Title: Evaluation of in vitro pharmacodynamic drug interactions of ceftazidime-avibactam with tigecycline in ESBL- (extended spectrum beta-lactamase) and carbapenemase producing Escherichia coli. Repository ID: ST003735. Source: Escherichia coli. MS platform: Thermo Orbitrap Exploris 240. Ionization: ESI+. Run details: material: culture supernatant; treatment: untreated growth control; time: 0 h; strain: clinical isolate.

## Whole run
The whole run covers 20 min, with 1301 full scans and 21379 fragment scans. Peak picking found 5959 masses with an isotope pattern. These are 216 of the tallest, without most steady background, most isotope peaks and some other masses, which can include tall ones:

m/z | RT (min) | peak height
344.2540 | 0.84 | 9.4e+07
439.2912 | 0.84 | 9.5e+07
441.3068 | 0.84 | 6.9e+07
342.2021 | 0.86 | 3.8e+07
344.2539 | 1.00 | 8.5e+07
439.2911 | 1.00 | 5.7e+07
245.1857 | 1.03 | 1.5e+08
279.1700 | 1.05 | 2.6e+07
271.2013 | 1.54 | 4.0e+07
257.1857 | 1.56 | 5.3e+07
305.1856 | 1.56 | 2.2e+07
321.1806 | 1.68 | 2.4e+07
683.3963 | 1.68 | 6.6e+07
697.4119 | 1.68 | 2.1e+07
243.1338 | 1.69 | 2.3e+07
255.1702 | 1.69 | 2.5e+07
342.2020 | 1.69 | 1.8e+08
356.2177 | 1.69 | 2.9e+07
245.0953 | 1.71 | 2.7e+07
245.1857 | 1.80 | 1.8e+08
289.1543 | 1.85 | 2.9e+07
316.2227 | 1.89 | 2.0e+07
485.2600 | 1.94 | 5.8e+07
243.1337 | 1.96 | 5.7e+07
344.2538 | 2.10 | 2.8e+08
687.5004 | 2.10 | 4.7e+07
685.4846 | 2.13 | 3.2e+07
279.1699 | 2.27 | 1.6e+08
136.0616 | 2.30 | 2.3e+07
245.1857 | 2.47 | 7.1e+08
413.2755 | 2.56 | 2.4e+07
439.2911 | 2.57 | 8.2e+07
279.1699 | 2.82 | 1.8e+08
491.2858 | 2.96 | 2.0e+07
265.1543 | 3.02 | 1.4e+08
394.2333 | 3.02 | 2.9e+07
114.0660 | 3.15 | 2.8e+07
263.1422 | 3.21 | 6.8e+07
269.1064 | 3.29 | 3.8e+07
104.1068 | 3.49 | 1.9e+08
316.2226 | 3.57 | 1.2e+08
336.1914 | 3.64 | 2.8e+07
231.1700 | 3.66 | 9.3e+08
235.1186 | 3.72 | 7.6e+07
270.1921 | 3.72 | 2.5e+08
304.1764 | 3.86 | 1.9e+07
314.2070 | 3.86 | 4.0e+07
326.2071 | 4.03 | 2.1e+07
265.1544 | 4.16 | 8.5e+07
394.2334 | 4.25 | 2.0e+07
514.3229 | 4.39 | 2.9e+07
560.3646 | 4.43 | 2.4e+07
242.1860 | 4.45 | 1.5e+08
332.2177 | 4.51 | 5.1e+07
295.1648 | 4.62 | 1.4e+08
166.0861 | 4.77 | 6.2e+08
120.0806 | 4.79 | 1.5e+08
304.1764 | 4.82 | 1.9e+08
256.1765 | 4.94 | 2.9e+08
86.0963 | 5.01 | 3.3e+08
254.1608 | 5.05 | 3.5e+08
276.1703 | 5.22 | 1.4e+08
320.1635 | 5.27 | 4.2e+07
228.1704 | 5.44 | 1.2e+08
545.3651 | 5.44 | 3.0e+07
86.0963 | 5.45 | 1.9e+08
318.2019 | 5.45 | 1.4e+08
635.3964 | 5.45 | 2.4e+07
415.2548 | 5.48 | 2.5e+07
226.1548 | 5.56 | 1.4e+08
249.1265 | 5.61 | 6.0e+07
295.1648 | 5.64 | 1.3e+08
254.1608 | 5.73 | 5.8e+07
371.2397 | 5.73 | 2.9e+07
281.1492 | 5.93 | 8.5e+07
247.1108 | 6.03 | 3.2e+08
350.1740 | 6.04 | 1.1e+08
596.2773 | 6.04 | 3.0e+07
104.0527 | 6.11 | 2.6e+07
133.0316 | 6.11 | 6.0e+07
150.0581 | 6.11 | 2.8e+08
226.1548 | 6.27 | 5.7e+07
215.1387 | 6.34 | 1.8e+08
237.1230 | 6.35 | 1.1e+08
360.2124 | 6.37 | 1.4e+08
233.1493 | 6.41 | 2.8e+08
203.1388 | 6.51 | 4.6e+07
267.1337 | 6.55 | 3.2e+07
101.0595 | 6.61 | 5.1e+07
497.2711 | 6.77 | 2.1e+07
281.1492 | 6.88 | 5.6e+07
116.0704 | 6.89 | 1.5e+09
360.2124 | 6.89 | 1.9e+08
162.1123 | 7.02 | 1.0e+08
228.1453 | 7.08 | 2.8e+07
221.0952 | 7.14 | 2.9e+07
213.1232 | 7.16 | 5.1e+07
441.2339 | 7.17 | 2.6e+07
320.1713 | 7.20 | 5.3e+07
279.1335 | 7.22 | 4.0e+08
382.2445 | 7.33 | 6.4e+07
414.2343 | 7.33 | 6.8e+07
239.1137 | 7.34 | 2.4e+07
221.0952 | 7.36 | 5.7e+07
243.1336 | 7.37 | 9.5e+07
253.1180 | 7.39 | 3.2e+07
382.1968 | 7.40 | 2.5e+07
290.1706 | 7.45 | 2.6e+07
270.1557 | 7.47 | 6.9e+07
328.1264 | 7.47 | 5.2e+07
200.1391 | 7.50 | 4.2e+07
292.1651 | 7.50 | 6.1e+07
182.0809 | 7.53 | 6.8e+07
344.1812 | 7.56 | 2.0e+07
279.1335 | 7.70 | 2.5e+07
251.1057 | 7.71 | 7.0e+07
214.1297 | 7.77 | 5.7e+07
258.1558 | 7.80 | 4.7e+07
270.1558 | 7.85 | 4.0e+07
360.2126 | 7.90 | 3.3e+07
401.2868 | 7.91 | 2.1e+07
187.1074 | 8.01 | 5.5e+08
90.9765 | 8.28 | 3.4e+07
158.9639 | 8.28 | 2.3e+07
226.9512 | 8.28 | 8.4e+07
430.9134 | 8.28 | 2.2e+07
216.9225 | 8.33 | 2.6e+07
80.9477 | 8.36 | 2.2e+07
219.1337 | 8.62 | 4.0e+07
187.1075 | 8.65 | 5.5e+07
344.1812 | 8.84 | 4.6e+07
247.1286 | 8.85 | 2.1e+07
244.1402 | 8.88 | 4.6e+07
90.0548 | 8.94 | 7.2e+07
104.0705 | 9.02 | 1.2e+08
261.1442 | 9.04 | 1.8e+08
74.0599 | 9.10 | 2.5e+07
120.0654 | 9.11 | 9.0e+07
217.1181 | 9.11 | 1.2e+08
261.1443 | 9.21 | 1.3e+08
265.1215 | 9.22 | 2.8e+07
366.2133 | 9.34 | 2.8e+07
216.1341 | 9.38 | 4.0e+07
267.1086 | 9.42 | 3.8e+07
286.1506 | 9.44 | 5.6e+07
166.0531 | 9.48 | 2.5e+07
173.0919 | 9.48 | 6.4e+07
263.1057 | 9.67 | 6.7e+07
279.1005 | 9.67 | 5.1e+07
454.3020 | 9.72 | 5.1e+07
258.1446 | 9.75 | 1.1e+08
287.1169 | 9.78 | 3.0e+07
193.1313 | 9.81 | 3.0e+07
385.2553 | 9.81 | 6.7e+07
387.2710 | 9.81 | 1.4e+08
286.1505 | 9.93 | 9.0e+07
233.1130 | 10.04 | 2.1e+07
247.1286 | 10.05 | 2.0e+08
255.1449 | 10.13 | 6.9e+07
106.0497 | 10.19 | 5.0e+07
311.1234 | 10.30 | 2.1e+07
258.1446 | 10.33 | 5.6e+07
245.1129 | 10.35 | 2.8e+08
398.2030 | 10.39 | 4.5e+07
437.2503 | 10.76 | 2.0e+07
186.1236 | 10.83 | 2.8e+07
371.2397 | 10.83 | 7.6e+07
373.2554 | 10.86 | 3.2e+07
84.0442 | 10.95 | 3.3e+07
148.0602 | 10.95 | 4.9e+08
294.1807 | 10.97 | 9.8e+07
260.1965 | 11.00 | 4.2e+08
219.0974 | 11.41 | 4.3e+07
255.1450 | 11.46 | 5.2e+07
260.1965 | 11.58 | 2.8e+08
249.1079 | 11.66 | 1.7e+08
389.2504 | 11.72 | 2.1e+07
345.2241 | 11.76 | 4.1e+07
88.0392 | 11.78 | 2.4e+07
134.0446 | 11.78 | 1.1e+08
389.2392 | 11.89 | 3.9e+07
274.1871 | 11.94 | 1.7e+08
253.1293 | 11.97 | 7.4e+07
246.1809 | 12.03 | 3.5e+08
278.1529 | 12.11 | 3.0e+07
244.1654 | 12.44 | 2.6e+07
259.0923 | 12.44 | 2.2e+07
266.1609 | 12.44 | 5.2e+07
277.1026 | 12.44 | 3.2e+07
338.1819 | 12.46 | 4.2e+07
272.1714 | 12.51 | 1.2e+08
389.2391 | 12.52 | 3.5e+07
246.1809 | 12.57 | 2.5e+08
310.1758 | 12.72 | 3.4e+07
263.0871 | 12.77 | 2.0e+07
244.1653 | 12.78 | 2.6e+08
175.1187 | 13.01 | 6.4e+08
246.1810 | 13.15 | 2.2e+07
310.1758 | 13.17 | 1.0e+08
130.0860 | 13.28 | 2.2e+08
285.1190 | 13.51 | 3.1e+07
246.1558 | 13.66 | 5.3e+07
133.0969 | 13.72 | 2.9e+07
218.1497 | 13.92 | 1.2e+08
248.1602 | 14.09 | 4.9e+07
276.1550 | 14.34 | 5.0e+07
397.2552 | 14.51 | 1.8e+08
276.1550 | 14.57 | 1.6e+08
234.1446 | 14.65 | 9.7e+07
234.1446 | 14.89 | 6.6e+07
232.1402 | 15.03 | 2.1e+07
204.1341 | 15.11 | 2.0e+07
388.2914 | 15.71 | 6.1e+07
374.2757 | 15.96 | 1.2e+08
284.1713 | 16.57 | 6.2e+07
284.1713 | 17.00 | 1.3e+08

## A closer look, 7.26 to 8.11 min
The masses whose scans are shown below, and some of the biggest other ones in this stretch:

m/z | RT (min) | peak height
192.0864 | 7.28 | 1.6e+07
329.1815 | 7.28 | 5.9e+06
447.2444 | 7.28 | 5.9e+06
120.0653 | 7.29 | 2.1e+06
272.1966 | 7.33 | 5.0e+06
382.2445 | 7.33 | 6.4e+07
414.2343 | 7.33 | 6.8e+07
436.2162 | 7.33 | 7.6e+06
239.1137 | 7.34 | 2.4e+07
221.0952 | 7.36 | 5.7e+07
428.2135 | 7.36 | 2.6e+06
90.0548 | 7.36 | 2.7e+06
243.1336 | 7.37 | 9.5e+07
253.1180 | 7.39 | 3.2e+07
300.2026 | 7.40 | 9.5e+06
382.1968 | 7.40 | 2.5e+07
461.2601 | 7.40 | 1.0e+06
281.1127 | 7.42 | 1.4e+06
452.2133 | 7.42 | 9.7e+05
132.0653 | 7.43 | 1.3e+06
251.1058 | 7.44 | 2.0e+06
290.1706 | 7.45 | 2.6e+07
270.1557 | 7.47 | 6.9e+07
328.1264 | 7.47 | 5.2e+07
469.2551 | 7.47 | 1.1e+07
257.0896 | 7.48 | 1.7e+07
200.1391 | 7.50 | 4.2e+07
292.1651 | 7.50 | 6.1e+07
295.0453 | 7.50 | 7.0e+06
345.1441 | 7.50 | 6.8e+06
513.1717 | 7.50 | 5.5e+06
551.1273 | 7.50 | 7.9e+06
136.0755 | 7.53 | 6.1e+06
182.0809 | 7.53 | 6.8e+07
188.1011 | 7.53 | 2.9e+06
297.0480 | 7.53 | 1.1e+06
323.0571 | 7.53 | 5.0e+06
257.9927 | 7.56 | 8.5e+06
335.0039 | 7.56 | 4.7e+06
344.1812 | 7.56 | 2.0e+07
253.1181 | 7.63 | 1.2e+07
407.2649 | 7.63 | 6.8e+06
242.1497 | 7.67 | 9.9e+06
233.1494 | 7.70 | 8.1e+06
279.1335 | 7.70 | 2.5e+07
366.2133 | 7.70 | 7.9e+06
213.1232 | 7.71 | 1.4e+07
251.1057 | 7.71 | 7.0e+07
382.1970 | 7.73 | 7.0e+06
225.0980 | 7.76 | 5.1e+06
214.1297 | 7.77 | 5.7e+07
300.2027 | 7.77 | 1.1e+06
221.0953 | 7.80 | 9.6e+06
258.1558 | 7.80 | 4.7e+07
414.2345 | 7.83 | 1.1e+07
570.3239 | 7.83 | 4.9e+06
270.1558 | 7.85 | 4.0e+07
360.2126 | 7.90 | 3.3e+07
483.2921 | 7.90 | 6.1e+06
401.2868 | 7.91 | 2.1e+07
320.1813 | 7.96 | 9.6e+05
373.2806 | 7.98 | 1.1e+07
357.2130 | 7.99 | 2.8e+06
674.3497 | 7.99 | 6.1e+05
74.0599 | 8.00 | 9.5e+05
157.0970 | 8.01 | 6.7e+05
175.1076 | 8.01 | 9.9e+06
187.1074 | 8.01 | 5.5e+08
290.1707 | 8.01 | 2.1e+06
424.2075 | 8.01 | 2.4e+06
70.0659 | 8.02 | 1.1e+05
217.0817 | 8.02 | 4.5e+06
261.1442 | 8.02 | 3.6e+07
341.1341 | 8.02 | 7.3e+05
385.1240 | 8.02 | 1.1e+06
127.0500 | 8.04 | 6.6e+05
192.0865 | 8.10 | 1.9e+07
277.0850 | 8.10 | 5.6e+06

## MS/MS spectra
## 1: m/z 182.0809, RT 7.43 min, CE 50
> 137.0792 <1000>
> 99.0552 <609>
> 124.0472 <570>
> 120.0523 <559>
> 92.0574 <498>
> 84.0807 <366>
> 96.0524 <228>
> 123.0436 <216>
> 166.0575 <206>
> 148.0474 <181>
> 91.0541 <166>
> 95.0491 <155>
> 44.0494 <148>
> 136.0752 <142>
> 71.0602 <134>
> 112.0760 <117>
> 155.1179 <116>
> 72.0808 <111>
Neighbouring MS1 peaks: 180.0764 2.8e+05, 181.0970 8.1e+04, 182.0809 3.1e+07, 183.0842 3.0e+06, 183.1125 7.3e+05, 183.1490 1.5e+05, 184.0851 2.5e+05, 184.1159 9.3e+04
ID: The ion is C9H12NO3+. May be an in-source fragment. Some main peaks are unassigned, so the spectrum may be mixed.

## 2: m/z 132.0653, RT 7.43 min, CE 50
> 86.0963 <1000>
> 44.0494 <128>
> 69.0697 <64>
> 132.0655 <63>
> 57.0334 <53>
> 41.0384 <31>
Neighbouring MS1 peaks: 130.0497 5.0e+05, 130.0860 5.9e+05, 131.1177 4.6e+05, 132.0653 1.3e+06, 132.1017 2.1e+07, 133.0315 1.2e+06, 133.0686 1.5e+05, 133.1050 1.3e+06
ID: The ion is C5H10NO3+. Some main peaks are unassigned, so the spectrum may be mixed. The spectrum may be mixed.

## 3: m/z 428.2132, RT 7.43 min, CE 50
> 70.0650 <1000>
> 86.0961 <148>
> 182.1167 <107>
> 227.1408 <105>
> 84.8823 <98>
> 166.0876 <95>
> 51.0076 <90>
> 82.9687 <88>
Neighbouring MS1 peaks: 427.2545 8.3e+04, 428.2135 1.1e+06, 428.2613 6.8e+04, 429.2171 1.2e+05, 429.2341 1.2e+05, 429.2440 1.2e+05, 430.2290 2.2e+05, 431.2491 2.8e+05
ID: By mass alone: 86.0961 C5H12N+, 70.0650 C4H8N+. Possible markers: 70.0650 (proline immonium). No formula scored well. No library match.

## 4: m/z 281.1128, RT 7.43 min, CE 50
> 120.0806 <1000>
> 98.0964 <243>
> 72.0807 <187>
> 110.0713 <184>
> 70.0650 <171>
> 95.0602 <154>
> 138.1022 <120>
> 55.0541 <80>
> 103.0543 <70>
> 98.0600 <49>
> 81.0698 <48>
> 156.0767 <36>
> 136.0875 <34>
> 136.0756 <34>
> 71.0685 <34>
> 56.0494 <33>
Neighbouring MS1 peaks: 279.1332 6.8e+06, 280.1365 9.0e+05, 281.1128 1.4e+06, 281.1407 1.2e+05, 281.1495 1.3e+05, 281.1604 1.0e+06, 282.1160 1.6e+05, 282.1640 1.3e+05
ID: C13H17N2O5+; most likely C13H16N2O5 as [M+H]+. No structure assigned. Class: Carboxylic acids and derivatives.
Chance of each structure for C13H16N2O5 [M+H]+: H-phe-asp-oh, NC(Cc1ccccc1)C(=O)NC(CC(=O)O)C(=O)O: 0.47; something else: 0.53
Peaks: m/z 55.0541 C4H7+; m/z 70.0650 C4H8N+; m/z 72.0807 C4H10N+; m/z 81.0698 C6H9+; m/z 95.0602 C5H7N2+; m/z 98.0600 C5H8NO+; m/z 98.0964 C6H12N+; m/z 103.0543 C8H7+; m/z 120.0806 C8H10N+

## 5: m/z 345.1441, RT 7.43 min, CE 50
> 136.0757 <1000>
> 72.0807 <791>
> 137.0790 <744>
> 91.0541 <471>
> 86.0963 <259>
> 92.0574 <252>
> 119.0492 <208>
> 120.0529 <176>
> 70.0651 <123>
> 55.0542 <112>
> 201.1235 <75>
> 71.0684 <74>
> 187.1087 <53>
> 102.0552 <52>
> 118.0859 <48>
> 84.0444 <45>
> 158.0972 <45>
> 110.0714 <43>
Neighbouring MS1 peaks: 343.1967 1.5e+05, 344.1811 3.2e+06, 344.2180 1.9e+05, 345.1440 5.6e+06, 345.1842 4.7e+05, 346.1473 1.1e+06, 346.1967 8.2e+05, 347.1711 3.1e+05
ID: [M+H]+ of C18H20N2O5; a weak lead is Tyr-Tyr, NC(Cc1ccc(O)cc1)C(=O)NC(Cc1ccc(O)cc1)C(=O)O or something close to it.
Chance of each structure for C18H20N2O5 [M+H]+: Tyr-Tyr, NC(Cc1ccc(O)cc1)C(=O)NC(Cc1ccc(O)cc1)C(=O)O: 0.35; something else: 0.65
Peaks: m/z 55.0542 C4H7+; m/z 70.0651 C4H8N+; m/z 72.0807 C4H10N+; m/z 84.0444 C4H6NO+; m/z 86.0963 C5H12N+; m/z 91.0541 C7H7+; m/z 102.0552 C4H8NO2+; m/z 118.0859 C5H12NO2+; m/z 119.0492 C8H7O+; m/z 136.0757 C8H10NO+; m/z 158.0972 C11H12N+

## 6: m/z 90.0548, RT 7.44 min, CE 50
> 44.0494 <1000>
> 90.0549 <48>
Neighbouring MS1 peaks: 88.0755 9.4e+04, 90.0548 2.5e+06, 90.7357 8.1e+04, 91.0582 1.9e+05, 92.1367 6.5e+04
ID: [M+H]+ of C3H7NO2; best candidate, uncertain: Alanine, CC(N)C(=O)O. Class: Carboxylic acids and derivatives.
Chance of each structure for C3H7NO2 [M+H]+: Alanine, CC(N)C(=O)O: 0.51; Sarcosine, CNCC(=O)O: 0.13; something else: 0.36
Peaks: m/z 44.0494 C2H6N+; m/z 90.0549 precursor

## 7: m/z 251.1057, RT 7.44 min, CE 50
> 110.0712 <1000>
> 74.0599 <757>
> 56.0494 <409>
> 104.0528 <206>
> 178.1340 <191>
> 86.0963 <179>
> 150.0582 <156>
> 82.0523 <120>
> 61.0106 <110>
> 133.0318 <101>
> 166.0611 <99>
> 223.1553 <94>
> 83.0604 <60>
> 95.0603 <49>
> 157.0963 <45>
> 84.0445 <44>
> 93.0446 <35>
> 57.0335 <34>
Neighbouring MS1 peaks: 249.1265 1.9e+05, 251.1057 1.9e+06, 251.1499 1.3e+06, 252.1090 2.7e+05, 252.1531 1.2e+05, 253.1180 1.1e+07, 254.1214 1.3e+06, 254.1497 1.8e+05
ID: Likely Thr-Met, CSCCC(NC(=O)C(N)C(C)O)C(=O)O or a close isomer (C9H18N2O4S, [M+H]+).
Peaks: m/z 56.0494 C3H6N+; m/z 61.0106 C2H5S+; m/z 74.0599 C3H8NO+; m/z 83.0604 C4H7N2+; m/z 84.0445 C4H6NO+; m/z 86.0963 C5H12N+; m/z 95.0603 C5H7N2+; m/z 104.0528 C4H10NS+; m/z 133.0318 C5H9O2S+; m/z 150.0582 C5H12NO2S+; m/z 157.0963 C7H13N2O2+

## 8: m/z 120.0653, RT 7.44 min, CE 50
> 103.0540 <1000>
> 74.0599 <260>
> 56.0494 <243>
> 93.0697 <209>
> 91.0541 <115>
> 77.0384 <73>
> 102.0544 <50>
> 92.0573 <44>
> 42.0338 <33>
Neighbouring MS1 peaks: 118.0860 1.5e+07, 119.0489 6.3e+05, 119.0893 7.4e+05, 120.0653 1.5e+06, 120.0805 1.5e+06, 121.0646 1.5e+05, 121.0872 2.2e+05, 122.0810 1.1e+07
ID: The ion is C4H10NO3+. The spectrum may be mixed.

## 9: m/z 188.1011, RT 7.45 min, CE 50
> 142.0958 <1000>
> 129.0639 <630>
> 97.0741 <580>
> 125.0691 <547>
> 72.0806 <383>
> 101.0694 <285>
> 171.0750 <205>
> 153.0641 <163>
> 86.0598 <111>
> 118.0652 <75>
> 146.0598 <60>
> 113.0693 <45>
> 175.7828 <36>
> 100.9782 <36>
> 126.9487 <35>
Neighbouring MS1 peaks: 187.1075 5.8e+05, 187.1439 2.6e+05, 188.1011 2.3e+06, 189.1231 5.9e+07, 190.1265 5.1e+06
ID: Losses from the precursor: NH3 to 171.0750, H2O + NH3 to 153.0641, CH2O2 to 142.0958. By mass alone: 86.0598 C4H8NO+, 72.0806 C4H10N+. No formula scored well. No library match.

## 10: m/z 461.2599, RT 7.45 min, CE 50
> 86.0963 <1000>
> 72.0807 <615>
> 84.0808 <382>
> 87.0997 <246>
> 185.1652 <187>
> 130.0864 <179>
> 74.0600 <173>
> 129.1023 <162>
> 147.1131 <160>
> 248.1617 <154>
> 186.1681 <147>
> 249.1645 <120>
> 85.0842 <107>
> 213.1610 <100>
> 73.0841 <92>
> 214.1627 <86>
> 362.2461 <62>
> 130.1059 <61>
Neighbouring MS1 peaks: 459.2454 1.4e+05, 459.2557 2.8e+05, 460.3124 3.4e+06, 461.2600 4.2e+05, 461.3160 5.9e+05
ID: C20H37N4O8+; most likely C20H36N4O8 as [M+H]+. No structure assigned. A better scan would help confirm this. The spectrum may be mixed.
Peaks: m/z 72.0807 C4H10N+; m/z 74.0600 C3H8NO+; m/z 84.0808 C5H10N+; m/z 86.0963 C5H12N+; m/z 129.1023 C6H13N2O+; m/z 130.0864 C6H12NO2+; m/z 147.1131 C6H15N2O2+; m/z 185.1652 C10H21N2O+

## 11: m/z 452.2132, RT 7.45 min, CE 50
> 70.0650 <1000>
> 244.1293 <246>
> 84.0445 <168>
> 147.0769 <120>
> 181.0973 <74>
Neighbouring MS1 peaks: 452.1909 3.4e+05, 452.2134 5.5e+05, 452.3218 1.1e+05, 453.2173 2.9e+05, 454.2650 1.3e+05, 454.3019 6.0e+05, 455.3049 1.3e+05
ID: By mass alone: 84.0445 C4H6NO+, 70.0650 C4H8N+. Possible markers: 84.0445 (glutamate or glutamine fragment), 70.0650 (proline immonium). No formula scored well. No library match.

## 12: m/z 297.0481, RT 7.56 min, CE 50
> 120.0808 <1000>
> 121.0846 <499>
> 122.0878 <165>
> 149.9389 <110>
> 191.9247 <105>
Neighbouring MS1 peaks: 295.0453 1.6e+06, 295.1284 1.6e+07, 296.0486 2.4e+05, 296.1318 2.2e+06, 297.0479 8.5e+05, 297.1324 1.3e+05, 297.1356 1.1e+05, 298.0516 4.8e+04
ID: The ion is C10H14KN2O6+. This ion alone may not settle the call.
Peaks: m/z 120.0808 C8H10N+

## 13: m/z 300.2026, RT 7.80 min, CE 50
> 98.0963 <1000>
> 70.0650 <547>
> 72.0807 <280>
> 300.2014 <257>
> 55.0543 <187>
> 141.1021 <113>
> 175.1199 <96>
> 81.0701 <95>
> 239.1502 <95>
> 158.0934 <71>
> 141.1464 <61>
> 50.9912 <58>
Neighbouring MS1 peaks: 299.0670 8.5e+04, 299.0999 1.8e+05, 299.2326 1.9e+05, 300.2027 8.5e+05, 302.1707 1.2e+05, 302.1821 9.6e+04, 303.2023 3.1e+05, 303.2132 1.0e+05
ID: C13H26N5O3+; most likely C13H25N5O3 as [M+H]+. No structure assigned.
Peaks: m/z 55.0543 C4H7+; m/z 70.0650 C4H8N+; m/z 72.0807 C4H10N+; m/z 81.0701 C6H9+; m/z 98.0963 C6H12N+; m/z 141.1021 C7H13N2O+; m/z 239.1502 C11H19N4O2+; m/z 300.2014 precursor

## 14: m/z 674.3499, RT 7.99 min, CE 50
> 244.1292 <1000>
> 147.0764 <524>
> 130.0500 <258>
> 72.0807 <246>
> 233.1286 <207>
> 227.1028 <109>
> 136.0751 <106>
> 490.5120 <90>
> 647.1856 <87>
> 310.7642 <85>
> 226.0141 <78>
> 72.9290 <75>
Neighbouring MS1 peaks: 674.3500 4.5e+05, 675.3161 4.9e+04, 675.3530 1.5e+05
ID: [M+H]+ of C32H47N7O9; a weak lead is CC(N)C(=O)NC(C(=O)N1CCCC1C(=O)NC(Cc1ccc(O)cc1)C(=O)N1CCCC1C(=O)NC(CCC(N)=O)C(=O)O)C(C)C or something close to it.
Chance of each structure for C32H47N7O9 [M+H]+: CC(N)C(=O)NC(C(=O)N1CCCC1C(=O)NC(Cc1ccc(O)cc1)C(=O)N1CCCC1C(=O)NC(CCC(N)=O)C(=O)O)C(C)C: 0.30; something else: 0.70
Peaks: m/z 72.0807 C4H10N+; m/z 130.0500 C5H8NO3+; m/z 136.0751 C8H10NO+; m/z 147.0764 C5H11N2O3+; m/z 227.1028 C10H15N2O4+; m/z 233.1286 C13H17N2O2+; m/z 244.1292 C10H18N3O4+

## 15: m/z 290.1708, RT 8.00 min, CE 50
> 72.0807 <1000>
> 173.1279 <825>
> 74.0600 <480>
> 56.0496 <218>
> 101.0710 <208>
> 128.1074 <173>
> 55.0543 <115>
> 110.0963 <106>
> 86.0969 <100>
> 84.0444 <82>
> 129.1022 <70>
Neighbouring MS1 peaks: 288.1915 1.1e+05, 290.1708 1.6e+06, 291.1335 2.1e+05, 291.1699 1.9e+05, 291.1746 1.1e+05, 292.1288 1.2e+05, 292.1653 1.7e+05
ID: [M+H]+ of C12H23N3O5; a weak lead is Thr-Val-Ala, CC(NC(=O)C(NC(=O)C(N)C(C)O)C(C)C)C(=O)O or something close to it.
Peaks: m/z 55.0543 C4H7+; m/z 56.0496 C3H6N+; m/z 72.0807 C4H10N+; m/z 74.0600 C3H8NO+; m/z 84.0444 C4H6NO+; m/z 86.0969 C5H12N+; m/z 101.0710 C4H9N2O+; m/z 110.0963 C7H12N+; m/z 128.1074 C7H14NO+; m/z 129.1022 C6H13N2O+; m/z 173.1279 C8H17N2O2+

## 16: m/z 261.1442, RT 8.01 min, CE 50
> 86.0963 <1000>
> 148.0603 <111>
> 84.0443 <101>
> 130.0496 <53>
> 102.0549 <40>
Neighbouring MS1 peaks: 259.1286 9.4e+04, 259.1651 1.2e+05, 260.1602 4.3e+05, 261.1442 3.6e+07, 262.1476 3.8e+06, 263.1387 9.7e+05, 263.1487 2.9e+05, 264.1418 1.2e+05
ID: Likely Leu-Glu, CC(C)CC(N)C(=O)NC(CCC(=O)O)C(=O)O or a close isomer (C11H20N2O5, [M+H]+).
Peaks: m/z 84.0443 C4H6NO+; m/z 86.0963 C5H12N+; m/z 130.0496 C5H8NO3+; m/z 148.0603 C5H10NO4+

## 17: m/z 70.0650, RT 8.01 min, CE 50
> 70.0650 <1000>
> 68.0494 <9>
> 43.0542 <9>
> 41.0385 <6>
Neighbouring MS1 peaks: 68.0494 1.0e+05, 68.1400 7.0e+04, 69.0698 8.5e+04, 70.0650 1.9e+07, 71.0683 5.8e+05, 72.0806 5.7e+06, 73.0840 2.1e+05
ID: The ion is C4H8N+. May be an in-source fragment.
Peaks: m/z 41.0385 C3H5+; m/z 43.0542 C3H7+; m/z 70.0650 precursor

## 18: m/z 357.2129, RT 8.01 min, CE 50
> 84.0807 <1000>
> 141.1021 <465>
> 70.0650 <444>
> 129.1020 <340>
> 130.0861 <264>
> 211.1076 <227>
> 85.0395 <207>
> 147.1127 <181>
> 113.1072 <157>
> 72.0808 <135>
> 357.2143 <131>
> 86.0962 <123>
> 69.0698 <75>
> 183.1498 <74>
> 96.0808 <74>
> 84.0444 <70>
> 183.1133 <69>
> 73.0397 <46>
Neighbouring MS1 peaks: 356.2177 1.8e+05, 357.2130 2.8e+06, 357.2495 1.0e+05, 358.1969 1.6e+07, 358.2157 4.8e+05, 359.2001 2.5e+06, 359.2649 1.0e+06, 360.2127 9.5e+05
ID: C16H29N4O5+; most likely C16H28N4O5 as [M+H]+. No structure assigned.
Chance of each structure for C16H28N4O5 [M+H]+: PyroGlu-Val-Lys, CC(C)C(NC(=O)C1CCC(=O)N1)C(=O)NC(CCCCN)C(=O)O: 0.26; something else: 0.74
Peaks: m/z 69.0698 C5H9+; m/z 70.0650 C4H8N+; m/z 72.0808 C4H10N+; m/z 73.0397 C2H5N2O+; m/z 84.0444 C4H6NO+; m/z 84.0807 C5H10N+; m/z 85.0395 C3H5N2O+; m/z 86.0962 C5H12N+; m/z 96.0808 C6H10N+; m/z 113.1072 C6H13N2+; m/z 129.1020 C6H13N2O+; m/z 130.0861 C6H12NO2+; m/z 141.1021 C7H13N2O+; m/z 147.1127 C6H15N2O2+; m/z 183.1133 C9H15N2O2+; m/z 183.1498 C10H19N2O+; m/z 211.1076 C10H15N2O3+; m/z 357.2143 precursor

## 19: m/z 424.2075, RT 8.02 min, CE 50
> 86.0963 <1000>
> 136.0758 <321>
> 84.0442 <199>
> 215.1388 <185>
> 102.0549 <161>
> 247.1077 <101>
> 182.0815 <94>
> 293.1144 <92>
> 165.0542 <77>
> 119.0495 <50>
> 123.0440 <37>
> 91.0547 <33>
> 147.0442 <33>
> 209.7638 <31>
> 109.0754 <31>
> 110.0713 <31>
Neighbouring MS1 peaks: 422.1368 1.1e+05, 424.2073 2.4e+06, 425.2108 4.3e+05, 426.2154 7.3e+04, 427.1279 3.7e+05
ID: [M+H]+ of C20H29N3O7; a weak lead is Ile-Glu-Tyr, CCC(C)C(N)C(=O)NC(CCC(=O)O)C(=O)NC(Cc1ccc(O)cc1)C(=O)O or something close to it.
Chance of each structure for C20H29N3O7 [M+H]+: Ile-Glu-Tyr, CCC(C)C(N)C(=O)NC(CCC(=O)O)C(=O)NC(Cc1ccc(O)cc1)C(=O)O: 0.33; Leu-Glu-Tyr, CC(C)CC(N)C(=O)NC(CCC(=O)O)C(=O)NC(Cc1ccc(O)cc1)C(=O)O: 0.05; something else: 0.62
Peaks: m/z 84.0442 C4H6NO+; m/z 86.0963 C5H12N+; m/z 102.0549 C4H8NO2+; m/z 119.0495 C8H7O+; m/z 136.0758 C8H10NO+; m/z 165.0542 C9H9O3+; m/z 182.0815 C9H12NO3+; m/z 215.1388 C10H19N2O3+; m/z 247.1077 C13H15N2O3+

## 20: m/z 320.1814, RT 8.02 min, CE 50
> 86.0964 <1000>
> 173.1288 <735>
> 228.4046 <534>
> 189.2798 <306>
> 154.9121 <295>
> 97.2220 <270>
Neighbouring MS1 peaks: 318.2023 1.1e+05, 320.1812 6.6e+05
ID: C13H26N3O6+; most likely C13H25N3O6 as [M+H]+. No structure assigned. A better scan would help confirm this.
Chance of each structure for C13H25N3O6 [M+H]+: Ser-Leu-Thr, CC(C)CC(NC(=O)C(N)CO)C(=O)NC(C(=O)O)C(C)O: 0.12; Ser-Ile-Thr, CCC(C)C(NC(=O)C(N)CO)C(=O)NC(C(=O)O)C(C)O: 0.10; something else: 0.78
Peaks: m/z 86.0964 C5H12N+; m/z 173.1288 C8H17N2O2+

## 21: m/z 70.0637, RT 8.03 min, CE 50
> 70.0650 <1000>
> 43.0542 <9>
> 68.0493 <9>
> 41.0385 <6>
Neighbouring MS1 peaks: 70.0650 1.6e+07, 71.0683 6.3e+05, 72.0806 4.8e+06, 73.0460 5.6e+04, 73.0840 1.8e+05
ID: Tentative composition C4H8N+.
Peaks: m/z 41.0385 C3H5+; m/z 43.0542 C3H7+; m/z 70.0650 precursor

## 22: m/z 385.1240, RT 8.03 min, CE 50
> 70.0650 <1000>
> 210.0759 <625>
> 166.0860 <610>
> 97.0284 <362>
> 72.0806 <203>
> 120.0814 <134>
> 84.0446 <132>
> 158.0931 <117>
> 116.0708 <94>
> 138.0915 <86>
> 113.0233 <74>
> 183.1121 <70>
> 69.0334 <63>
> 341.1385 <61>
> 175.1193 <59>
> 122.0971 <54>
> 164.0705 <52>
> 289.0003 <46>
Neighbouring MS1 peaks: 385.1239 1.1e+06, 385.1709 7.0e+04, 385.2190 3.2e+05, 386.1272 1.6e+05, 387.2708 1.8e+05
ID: Candidate ion formulas, none certain: C16H21N2O9+, score 0.82. If right, neutral C16H20N2O9, [M+H]+. If C16H21N2O9+: fragment formulas: 210.0759 C10H12NO4+, 183.1121 C9H15N2O2+, 166.0860 C9H12NO2+, 164.0705 C9H10NO2+, 138.0915 C8H12NO+, 122.0971 C8H12N+, 120.0814 C8H10N+, 116.0708 C5H10NO2+, 113.0233 C5H5O3+, 97.0284 C5H5O2+, 84.0446 C4H6NO+, 72.0806 C4H10N+, 70.0650 C4H8N+, 69.0334 C4H5O+. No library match.

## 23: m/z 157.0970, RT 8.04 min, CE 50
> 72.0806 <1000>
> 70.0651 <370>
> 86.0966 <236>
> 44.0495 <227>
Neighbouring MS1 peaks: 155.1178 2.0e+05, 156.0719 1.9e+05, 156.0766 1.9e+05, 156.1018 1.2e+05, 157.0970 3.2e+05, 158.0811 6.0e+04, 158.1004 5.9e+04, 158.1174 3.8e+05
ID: C7H13N2O2+; most likely C7H12N2O2 as [M+H]+. No structure assigned.
Peaks: m/z 44.0495 C2H6N+; m/z 70.0651 C4H8N+; m/z 72.0806 C4H10N+; m/z 86.0966 C5H12N+

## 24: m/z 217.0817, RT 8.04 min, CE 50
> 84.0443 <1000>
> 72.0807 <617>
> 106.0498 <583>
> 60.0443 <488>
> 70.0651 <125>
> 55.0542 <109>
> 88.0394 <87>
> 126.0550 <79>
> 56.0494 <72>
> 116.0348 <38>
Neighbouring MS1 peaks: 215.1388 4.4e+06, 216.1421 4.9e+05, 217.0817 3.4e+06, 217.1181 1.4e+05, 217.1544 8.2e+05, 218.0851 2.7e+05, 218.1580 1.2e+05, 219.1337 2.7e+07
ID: [M+H]+ of C8H12N2O5; a weak lead is O=C1CCC(C(=O)NC(CO)C(=O)O)N1 or something close to it.
Chance of each structure: O=C1CCC(C(=O)NC(CO)C(=O)O)N1 as [M+H]+: 0.35; H-glu-ser-oh, NC(CCC(=O)O)C(=O)NC(CO)C(=O)O as [M+H-H2O]+: 0.09; something else: 0.56
Peaks: m/z 55.0542 C4H7+; m/z 56.0494 C3H6N+; m/z 60.0443 C2H6NO+; m/z 70.0651 C4H8N+; m/z 72.0807 C4H10N+; m/z 84.0443 C4H6NO+; m/z 88.0394 C3H6NO2+; m/z 106.0498 C3H8NO3+; m/z 126.0550 C6H8NO2+

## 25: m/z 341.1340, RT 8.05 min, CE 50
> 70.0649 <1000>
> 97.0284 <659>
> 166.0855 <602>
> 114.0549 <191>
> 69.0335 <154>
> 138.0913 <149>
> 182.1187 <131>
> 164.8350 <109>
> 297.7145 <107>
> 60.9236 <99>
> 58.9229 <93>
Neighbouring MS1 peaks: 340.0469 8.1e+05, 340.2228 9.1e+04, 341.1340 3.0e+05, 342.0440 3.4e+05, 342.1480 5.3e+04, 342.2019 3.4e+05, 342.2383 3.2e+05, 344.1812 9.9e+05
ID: C15H21N2O7+; most likely C15H20N2O7 as [M+H]+. No structure assigned. Class: Carboxylic acids and derivatives.
Peaks: m/z 69.0335 C4H5O+; m/z 70.0649 C4H8N+; m/z 97.0284 C5H5O2+; m/z 114.0549 C5H8NO2+; m/z 138.0913 C8H12NO+; m/z 166.0855 C9H12NO2+

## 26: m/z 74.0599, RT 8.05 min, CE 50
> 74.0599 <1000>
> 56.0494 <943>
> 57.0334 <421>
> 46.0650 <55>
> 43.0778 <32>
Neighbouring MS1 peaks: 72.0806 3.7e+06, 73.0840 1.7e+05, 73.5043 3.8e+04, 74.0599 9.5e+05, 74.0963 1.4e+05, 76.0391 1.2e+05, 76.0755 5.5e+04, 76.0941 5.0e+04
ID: C3H8NO+; most likely C3H7NO as [M+H]+. No structure assigned.
Chance of each structure for C3H7NO [M+H]+: Aminoacetone, CC(=O)CN: 0.39; Propanamide, CCC(N)=O: 0.09; 2-aminoprop-2-en-1-ol, C=C(N)CO: 0.03; something else: 0.49
Peaks: m/z 46.0650 C2H8N+; m/z 56.0494 C3H6N+; m/z 57.0334 C3H5O+; m/z 74.0599 precursor

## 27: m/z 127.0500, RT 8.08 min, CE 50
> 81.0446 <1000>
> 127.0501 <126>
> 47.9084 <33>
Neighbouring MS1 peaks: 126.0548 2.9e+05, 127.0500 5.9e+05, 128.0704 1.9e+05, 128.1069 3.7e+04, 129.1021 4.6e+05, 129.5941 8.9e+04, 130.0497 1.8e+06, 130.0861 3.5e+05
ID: C5H7N2O2+; most likely C5H6N2O2 as [M+H]+. No structure assigned.
Peaks: m/z 81.0446 C4H5N2+; m/z 127.0501 precursor

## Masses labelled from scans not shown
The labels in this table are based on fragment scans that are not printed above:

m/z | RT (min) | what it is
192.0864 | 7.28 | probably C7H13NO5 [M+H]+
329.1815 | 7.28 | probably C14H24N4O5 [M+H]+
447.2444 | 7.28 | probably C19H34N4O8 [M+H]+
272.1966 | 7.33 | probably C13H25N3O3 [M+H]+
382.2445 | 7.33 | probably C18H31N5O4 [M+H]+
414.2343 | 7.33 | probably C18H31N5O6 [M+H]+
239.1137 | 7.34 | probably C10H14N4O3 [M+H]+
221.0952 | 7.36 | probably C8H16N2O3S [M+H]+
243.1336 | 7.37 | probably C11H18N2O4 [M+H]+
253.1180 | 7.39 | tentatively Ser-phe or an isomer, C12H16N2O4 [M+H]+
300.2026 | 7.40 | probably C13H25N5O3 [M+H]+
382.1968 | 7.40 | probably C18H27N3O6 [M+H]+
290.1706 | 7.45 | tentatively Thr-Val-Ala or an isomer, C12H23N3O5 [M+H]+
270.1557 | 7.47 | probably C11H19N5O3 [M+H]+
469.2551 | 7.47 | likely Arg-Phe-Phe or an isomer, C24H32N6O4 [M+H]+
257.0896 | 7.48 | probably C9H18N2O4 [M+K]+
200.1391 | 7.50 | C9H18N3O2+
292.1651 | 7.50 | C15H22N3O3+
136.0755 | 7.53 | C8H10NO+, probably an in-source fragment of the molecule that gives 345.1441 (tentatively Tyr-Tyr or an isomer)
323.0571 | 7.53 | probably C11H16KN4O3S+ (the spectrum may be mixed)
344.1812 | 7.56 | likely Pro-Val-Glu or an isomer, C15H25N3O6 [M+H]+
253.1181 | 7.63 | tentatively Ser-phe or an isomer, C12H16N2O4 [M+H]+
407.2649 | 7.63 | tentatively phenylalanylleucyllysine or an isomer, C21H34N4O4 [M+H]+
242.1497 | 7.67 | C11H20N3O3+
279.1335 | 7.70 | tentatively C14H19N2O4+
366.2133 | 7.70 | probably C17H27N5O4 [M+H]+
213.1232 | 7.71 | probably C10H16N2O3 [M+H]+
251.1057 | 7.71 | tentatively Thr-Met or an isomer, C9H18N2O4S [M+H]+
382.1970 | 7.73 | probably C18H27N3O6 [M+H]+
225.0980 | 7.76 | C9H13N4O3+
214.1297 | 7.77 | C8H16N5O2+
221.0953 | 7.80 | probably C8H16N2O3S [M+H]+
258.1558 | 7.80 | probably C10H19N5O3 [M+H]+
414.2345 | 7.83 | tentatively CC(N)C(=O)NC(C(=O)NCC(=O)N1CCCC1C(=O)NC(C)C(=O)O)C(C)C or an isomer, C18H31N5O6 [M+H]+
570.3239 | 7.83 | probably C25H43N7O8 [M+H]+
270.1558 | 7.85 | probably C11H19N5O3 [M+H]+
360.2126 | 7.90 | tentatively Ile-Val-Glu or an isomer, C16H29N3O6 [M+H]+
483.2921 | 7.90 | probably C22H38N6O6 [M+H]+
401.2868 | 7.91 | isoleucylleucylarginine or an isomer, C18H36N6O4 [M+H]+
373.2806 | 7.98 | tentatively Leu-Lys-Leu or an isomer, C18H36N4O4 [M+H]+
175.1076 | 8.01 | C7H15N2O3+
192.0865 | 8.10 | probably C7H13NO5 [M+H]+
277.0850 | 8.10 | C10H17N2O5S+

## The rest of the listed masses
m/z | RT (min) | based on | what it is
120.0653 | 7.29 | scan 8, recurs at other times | probably C4H10NO3+ (the spectrum may be mixed) (perhaps background, or a peak's tail)
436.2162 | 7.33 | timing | probably [M+Na]+ of the molecule that gives 414.2343 (C18H31N5O6)
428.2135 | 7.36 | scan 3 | unknown
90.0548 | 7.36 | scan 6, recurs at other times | tentatively Alanine, C3H7NO2 [M+H]+ (perhaps background, or a peak's tail)
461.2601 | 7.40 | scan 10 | probably C20H36N4O8 [M+H]+ (the spectrum may be mixed)
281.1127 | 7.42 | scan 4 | probably C13H16N2O5 [M+H]+
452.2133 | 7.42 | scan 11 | unknown
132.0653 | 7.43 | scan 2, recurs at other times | probably C5H10NO3+ (the spectrum may be mixed) (perhaps background, or a peak's tail)
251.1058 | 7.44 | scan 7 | likely Thr-Met or an isomer, C9H18N2O4S [M+H]+
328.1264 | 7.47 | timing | probably [M+K]+ of the molecule that gives 290.1706 (tentatively Thr-Val-Ala or an isomer)
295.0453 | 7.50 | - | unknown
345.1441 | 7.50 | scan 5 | tentatively Tyr-Tyr or an isomer, C18H20N2O5 [M+H]+
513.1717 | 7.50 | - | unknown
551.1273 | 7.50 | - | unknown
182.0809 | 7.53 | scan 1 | probably C9H12NO3+ (the spectrum may be mixed)
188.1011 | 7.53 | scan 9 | unknown
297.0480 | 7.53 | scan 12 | probably C10H14KN2O6+
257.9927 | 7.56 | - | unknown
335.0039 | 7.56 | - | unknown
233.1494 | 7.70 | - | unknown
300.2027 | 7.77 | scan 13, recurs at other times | probably C13H25N5O3 [M+H]+ (perhaps background, or a peak's tail)
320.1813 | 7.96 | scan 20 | probably C13H25N3O6 [M+H]+
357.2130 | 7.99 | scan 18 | probably C16H28N4O5 [M+H]+
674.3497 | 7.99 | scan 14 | tentatively CC(N)C(=O)NC(C(=O)N1CCCC1C(=O)NC(Cc1ccc(O)cc1)C(=O)N1CCCC1C(=O)NC(CCC(N)=O)C(=O)O)C(C)C or an isomer, C32H47N7O9 [M+H]+
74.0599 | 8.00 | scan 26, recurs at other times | probably C3H7NO [M+H]+ (perhaps background, or a peak's tail)
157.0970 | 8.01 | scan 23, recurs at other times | probably C7H12N2O2 [M+H]+ (perhaps background, or a peak's tail)
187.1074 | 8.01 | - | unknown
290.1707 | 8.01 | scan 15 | tentatively Thr-Val-Ala or an isomer, C12H23N3O5 [M+H]+
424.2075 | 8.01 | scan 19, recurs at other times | tentatively Ile-Glu-Tyr or an isomer, C20H29N3O7 [M+H]+ (perhaps background, or a peak's tail)
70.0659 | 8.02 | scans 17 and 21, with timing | C4H8N+, probably an in-source fragment of the molecule that gives 217.0817 (tentatively O=C1CCC(C(=O)NC(CO)C(=O)O)N1 or an isomer)
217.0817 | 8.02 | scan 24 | tentatively O=C1CCC(C(=O)NC(CO)C(=O)O)N1 or an isomer, C8H12N2O5 [M+H]+
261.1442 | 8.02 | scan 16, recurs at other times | likely Leu-Glu or an isomer, C11H20N2O5 [M+H]+ (perhaps background, or a peak's tail)
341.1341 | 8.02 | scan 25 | probably C15H20N2O7 [M+H]+
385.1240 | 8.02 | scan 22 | unknown
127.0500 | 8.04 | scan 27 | probably C5H6N2O2 [M+H]+

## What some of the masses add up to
- At 7.33 min, 2 masses probably come from one molecule, C18H31N5O6: 414.2343 [M+H]+ and 436.2162 [M+Na]+.
- At 7.45 min, 2 masses probably come from one molecule, tentatively Thr-Val-Ala or an isomer (C12H23N3O5): 290.1706 [M+H]+ and 328.1264 [M+K]+.
- At 7.50 min, 2 masses probably come from one molecule, tentatively Tyr-Tyr or an isomer (C18H20N2O5): 345.1441 [M+H]+ and 136.0755 fragment.
- At 8.02 min, 2 masses probably come from one molecule, tentatively O=C1CCC(C(=O)NC(CO)C(=O)O)N1 or an isomer (C8H12N2O5): 217.0817 [M+H]+ and 70.0659 fragment.